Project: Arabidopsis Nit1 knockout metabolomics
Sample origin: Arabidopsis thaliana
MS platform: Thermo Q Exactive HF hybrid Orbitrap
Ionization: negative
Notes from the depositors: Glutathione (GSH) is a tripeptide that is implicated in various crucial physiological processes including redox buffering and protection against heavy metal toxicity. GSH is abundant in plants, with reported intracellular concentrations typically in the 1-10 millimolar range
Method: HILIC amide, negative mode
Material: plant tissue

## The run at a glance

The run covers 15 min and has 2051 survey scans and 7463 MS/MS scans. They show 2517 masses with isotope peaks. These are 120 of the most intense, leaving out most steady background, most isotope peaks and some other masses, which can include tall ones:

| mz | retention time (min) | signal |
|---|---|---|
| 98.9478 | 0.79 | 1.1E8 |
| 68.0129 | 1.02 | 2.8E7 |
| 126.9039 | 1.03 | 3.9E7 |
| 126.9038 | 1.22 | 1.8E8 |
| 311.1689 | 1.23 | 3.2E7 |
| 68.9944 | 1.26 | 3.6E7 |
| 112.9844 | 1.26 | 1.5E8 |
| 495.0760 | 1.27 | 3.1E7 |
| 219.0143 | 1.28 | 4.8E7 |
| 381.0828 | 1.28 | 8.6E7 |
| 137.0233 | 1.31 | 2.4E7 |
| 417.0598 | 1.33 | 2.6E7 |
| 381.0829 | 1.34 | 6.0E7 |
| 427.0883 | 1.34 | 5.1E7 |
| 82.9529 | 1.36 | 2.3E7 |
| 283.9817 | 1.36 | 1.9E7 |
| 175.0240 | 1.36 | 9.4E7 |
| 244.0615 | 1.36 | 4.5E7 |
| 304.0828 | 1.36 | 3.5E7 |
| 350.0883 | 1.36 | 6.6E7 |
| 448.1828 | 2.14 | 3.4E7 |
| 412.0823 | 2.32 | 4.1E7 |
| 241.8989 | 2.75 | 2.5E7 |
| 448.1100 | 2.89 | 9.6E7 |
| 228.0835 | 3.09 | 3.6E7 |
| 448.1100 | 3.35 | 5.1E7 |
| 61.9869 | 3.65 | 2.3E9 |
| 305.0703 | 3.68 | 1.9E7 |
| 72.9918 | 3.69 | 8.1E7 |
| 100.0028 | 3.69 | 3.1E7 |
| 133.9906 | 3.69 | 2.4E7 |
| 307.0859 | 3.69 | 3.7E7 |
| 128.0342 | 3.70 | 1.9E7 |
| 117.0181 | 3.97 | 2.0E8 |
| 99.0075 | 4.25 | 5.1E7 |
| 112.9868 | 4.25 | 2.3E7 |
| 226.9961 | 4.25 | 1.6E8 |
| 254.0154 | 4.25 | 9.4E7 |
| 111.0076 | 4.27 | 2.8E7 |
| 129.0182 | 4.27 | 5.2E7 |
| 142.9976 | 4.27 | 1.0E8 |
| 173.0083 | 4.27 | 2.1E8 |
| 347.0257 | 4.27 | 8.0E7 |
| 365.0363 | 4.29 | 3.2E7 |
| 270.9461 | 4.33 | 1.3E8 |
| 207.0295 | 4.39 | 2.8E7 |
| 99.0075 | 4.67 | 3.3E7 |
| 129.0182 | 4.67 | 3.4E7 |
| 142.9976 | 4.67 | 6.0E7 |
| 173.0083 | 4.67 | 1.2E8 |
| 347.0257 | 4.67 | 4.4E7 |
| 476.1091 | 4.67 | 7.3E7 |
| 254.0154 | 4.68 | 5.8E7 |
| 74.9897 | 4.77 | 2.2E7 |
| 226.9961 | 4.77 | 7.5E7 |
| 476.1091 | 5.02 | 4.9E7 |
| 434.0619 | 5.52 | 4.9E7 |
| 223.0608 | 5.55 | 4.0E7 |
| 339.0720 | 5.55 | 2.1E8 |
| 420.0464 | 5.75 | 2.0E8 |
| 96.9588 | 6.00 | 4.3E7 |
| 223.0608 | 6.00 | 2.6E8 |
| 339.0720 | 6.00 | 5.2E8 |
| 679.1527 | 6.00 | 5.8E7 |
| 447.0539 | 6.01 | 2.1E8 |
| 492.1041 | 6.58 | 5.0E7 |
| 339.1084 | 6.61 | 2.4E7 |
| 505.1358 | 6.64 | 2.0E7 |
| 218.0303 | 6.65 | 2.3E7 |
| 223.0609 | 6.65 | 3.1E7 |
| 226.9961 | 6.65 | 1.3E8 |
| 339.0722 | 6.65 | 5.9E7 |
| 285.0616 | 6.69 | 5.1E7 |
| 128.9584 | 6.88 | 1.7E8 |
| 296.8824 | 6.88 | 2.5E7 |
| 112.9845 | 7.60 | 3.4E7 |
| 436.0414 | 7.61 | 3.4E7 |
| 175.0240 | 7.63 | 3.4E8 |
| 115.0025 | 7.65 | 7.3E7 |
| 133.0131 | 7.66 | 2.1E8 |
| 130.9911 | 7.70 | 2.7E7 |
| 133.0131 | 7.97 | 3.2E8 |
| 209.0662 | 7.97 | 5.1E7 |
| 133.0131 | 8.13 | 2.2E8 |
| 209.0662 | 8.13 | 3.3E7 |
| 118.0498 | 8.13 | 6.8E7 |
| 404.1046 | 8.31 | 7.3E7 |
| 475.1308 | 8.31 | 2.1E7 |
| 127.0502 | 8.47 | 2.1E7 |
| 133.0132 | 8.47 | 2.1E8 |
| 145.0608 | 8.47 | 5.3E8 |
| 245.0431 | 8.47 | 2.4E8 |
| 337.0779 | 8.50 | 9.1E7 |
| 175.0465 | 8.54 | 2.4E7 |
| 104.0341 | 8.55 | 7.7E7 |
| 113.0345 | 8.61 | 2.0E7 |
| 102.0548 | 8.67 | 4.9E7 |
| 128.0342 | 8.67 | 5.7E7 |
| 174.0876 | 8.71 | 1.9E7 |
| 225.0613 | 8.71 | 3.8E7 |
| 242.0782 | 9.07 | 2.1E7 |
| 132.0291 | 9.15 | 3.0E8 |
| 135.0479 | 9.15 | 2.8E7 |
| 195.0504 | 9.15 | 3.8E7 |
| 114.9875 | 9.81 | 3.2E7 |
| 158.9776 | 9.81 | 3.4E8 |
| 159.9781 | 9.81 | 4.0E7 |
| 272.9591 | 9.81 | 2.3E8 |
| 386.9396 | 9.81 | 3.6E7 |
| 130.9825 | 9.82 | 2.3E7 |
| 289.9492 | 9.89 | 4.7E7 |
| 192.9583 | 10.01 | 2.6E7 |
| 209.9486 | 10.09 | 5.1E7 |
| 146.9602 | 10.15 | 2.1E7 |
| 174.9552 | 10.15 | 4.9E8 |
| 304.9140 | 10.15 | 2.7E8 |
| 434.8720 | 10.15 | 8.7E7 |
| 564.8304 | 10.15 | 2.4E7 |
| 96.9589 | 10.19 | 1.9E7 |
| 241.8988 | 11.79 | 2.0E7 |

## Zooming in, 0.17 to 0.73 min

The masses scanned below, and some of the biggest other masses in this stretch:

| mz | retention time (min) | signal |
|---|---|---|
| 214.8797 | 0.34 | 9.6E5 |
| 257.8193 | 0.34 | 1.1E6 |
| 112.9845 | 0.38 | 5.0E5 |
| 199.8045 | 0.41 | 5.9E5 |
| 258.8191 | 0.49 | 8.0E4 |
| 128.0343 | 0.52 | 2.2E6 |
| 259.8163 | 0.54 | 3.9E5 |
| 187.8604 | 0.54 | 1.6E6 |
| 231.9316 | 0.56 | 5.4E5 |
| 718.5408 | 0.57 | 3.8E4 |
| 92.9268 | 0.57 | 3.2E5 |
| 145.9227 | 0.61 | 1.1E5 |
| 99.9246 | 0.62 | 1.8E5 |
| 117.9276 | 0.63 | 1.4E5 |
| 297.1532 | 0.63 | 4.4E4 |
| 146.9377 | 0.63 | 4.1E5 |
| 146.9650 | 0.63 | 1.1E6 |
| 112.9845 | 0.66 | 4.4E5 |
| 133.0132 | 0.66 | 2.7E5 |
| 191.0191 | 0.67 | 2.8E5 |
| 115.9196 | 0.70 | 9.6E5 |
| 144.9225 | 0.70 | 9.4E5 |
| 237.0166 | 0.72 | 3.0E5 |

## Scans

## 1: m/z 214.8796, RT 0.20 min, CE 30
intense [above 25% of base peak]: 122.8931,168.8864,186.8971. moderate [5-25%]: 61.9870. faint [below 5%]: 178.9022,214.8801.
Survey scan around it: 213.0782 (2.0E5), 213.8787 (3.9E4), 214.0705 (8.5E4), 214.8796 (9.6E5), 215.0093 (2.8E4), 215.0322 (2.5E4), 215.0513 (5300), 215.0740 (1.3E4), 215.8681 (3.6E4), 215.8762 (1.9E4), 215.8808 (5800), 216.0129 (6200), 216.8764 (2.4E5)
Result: Likely inorganic or metal-containing ion.

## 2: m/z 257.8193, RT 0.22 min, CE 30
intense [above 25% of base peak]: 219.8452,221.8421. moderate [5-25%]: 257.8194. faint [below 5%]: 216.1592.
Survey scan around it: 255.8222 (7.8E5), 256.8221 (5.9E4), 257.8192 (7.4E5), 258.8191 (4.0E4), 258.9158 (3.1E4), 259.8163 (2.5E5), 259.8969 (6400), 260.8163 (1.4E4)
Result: Likely inorganic or metal-containing ion. This scan alone may not settle the call.

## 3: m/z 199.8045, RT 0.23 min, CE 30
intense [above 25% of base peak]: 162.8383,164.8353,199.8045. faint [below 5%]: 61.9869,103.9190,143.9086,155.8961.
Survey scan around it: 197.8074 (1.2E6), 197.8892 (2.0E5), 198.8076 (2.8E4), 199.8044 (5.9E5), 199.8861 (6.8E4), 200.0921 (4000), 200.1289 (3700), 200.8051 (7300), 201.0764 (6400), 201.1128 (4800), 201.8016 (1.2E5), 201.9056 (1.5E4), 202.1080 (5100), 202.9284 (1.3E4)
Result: Likely inorganic or metal-containing ion. This scan alone may not settle the call.

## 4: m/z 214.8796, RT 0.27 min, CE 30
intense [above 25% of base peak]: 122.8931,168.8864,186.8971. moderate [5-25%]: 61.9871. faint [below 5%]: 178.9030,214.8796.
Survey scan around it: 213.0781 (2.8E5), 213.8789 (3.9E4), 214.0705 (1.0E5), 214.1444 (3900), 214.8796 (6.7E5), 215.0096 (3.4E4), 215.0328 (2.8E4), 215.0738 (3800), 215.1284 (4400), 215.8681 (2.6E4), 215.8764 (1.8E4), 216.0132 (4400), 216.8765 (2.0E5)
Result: Likely inorganic or metal-containing ion.

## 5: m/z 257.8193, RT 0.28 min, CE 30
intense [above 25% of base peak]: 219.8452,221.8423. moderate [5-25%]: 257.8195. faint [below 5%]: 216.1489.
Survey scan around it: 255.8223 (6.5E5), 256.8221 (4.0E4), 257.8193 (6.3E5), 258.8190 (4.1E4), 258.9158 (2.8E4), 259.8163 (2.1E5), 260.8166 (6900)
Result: Likely inorganic or metal-containing ion. This scan alone may not settle the call.

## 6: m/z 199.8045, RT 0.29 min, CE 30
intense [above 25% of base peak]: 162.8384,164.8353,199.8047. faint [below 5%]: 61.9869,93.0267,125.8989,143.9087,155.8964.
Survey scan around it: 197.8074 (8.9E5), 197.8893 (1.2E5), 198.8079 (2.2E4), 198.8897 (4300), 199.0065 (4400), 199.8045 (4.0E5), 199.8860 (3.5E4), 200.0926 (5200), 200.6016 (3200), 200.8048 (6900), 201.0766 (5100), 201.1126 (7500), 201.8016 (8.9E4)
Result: Likely inorganic or metal-containing ion. This scan alone may not settle the call.

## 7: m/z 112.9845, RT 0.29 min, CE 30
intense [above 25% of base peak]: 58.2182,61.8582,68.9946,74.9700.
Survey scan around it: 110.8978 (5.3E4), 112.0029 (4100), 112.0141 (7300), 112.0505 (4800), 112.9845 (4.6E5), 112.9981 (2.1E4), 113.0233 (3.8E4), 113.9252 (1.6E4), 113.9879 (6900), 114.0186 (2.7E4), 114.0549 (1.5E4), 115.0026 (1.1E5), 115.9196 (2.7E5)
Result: Composition C2F3O2-; not identified further. This scan alone may not settle the call. Much of the strong signal is not assigned to this ion.

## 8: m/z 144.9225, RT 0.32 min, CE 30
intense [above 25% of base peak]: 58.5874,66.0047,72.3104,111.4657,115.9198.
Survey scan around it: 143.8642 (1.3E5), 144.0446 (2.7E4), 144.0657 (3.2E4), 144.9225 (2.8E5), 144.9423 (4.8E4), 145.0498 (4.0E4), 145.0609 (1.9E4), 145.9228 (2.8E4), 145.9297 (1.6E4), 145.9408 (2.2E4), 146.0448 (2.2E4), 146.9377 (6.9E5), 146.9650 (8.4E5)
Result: Likely inorganic or metal-containing ion. This scan alone may not settle the call.

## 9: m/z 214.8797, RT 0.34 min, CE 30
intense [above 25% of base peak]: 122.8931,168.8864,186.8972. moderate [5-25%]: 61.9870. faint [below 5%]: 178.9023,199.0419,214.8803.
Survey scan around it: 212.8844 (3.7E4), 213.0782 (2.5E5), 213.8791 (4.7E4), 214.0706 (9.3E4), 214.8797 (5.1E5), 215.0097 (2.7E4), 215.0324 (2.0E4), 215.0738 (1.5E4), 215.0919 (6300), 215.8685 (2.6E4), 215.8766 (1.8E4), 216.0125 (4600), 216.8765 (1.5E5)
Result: Likely inorganic or metal-containing ion.

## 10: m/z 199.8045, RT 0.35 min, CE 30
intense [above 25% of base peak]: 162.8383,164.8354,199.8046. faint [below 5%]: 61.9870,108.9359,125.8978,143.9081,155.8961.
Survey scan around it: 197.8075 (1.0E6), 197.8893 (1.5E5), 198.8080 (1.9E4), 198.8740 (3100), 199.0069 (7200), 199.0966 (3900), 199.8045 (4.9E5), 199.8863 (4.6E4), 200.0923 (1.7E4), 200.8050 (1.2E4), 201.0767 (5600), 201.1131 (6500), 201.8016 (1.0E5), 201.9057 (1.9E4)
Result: Likely inorganic or metal-containing ion. This scan alone may not settle the call.

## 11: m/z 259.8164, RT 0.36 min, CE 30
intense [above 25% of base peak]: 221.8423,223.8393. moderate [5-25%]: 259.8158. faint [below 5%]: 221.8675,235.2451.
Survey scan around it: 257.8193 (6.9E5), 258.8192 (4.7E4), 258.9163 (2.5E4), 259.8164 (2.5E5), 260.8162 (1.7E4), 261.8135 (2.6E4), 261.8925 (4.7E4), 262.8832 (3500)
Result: Likely inorganic or metal-containing ion. This scan alone may not settle the call.

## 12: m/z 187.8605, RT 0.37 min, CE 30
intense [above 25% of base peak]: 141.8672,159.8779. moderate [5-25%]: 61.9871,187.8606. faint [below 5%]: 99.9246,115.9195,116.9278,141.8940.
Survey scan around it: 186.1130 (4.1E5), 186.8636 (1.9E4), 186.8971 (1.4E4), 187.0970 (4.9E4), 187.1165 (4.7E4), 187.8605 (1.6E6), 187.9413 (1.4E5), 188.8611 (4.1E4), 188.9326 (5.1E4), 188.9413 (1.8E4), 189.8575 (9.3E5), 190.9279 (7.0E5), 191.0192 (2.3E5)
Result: Likely inorganic or metal-containing ion.

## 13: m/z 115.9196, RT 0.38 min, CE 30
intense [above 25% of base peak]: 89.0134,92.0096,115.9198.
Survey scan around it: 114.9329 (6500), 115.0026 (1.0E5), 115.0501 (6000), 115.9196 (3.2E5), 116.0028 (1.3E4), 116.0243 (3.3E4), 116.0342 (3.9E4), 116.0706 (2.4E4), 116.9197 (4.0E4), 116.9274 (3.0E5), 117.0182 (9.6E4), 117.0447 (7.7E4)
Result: Likely inorganic or metal-containing ion. This scan alone may not settle the call.

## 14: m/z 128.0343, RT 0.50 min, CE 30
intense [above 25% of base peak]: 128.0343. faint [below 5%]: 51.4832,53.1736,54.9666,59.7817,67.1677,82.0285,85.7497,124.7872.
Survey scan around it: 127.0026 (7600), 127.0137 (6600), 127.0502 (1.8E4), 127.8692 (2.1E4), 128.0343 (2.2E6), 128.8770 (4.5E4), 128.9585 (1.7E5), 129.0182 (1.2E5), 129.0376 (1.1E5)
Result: Best ion formula, uncertain: C5H6NO3-. This scan alone may not settle the call.

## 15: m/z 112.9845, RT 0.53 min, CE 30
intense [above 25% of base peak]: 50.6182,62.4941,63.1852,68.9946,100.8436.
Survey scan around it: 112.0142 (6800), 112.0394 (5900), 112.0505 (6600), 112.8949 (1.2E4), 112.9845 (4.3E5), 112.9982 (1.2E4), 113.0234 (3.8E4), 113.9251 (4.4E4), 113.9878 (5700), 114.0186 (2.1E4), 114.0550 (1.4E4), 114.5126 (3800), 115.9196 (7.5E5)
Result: Composition C2F3O2-; not identified further. This scan alone may not settle the call. Much of the strong signal is not assigned to this ion.

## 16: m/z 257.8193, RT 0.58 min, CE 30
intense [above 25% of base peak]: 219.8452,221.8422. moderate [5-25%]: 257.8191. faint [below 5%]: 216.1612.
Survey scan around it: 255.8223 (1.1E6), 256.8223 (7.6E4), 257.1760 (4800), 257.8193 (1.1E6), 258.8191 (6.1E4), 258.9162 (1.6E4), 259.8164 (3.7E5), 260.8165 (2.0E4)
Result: Likely inorganic or metal-containing ion. This scan alone may not settle the call.

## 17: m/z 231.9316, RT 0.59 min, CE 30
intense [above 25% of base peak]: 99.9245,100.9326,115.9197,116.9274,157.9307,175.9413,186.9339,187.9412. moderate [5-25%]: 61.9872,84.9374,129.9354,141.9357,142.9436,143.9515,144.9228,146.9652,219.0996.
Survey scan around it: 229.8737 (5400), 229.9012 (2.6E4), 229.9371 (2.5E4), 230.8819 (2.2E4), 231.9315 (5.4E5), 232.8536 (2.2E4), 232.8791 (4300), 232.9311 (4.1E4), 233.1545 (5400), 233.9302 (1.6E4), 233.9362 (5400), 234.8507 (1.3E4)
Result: Likely inorganic or metal-containing ion.

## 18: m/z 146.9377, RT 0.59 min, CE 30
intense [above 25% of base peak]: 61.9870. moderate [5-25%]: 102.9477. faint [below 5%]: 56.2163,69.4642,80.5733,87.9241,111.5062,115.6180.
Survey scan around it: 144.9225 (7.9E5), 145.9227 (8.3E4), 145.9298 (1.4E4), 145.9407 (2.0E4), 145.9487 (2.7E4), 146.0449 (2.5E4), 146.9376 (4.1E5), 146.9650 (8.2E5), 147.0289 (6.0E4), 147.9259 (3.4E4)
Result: Likely inorganic or metal-containing ion. This scan alone may not settle the call. The spectrum may be mixed.

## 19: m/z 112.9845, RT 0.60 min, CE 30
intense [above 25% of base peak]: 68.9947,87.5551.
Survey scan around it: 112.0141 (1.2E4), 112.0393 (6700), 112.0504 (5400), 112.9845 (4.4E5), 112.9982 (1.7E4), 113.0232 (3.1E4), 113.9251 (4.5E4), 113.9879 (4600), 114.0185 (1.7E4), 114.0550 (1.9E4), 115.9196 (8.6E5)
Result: Composition C2F3O2-; not identified further. This scan alone may not settle the call. Much of the strong signal is not assigned to this ion.

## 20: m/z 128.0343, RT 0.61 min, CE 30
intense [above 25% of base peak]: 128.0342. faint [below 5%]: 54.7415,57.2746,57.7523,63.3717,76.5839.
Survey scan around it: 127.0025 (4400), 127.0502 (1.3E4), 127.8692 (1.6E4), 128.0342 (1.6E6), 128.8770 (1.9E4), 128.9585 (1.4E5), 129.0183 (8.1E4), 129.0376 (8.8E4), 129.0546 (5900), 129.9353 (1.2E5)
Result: Best ion formula, uncertain: C5H6NO3-. This scan alone may not settle the call.

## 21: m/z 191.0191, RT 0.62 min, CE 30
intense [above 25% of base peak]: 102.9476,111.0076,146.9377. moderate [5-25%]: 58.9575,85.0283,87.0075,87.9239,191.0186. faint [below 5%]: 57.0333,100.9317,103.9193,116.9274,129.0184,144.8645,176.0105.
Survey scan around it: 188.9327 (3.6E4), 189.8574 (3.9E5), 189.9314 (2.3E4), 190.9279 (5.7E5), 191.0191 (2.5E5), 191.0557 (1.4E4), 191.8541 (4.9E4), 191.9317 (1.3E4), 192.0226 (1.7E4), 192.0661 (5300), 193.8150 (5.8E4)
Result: Composition C6H7O7-; not identified further. Much of the strong signal is not assigned to this ion. The spectrum may be mixed.

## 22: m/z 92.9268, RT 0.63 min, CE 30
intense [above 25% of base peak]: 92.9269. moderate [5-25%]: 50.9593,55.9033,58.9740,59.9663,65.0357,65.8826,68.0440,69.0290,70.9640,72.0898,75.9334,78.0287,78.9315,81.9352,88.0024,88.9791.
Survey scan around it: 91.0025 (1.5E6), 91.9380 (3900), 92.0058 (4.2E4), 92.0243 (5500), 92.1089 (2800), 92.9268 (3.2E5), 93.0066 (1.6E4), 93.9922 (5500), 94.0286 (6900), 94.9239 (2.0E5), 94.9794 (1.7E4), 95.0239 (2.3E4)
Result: Likely inorganic or metal-containing ion.

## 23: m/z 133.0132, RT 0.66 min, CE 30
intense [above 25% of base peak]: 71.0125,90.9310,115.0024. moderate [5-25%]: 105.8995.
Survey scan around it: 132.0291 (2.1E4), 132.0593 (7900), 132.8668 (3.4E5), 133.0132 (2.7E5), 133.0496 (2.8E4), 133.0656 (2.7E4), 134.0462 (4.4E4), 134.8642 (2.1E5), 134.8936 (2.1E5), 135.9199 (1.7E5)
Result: Best ion formula, uncertain: C4H5O5-. The spectrum may be mixed.
Assigned peaks: 115.0024 C4H3O4- loss of H2O; 71.0125 C3H3O2- loss of CH2O3

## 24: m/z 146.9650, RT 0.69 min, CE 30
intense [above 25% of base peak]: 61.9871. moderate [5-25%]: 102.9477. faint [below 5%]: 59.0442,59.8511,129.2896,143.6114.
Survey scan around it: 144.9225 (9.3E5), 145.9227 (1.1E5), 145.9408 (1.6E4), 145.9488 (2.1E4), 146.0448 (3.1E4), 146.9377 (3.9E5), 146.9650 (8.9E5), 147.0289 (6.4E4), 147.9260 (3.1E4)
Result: Likely inorganic or metal-containing ion. This scan alone may not settle the call.

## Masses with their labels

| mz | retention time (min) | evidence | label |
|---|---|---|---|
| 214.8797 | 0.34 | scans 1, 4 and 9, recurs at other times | probably an inorganic or metal-containing ion (perhaps background, or a peak's tail) |
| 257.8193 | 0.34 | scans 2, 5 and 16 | probably an inorganic or metal-containing ion |
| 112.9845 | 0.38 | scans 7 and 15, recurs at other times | probably C2F3O2- (the spectrum may be mixed) (perhaps background, or a peak's tail) |
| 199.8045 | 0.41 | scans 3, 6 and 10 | probably an inorganic or metal-containing ion |
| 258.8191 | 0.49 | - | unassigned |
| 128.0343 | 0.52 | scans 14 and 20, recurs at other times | tentatively C5H6NO3- (perhaps background, or a peak's tail) |
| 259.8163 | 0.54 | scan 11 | probably an inorganic or metal-containing ion |
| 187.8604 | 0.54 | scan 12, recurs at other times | probably an inorganic or metal-containing ion (perhaps background, or a peak's tail) |
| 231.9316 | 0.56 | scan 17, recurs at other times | probably an inorganic or metal-containing ion (perhaps background, or a peak's tail) |
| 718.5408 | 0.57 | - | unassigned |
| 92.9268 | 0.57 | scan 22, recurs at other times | probably an inorganic or metal-containing ion (perhaps background, or a peak's tail) |
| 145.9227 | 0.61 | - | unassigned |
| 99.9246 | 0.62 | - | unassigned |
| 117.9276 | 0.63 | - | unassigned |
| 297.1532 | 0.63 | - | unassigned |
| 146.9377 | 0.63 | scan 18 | probably an inorganic or metal-containing ion |
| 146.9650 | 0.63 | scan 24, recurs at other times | probably an inorganic or metal-containing ion (perhaps background, or a peak's tail) |
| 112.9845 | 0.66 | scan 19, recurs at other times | probably C2F3O2- (the spectrum may be mixed) (perhaps background, or a peak's tail) |
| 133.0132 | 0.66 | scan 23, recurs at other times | tentatively C4H5O5- (the spectrum may be mixed) (perhaps background, or a peak's tail) |
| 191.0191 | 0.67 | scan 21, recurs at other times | probably C6H7O7- (the spectrum may be mixed) (perhaps background, or a peak's tail) |
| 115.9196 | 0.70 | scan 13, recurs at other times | probably an inorganic or metal-containing ion (perhaps background, or a peak's tail) |
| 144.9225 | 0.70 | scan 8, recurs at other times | probably an inorganic or metal-containing ion (perhaps background, or a peak's tail) |
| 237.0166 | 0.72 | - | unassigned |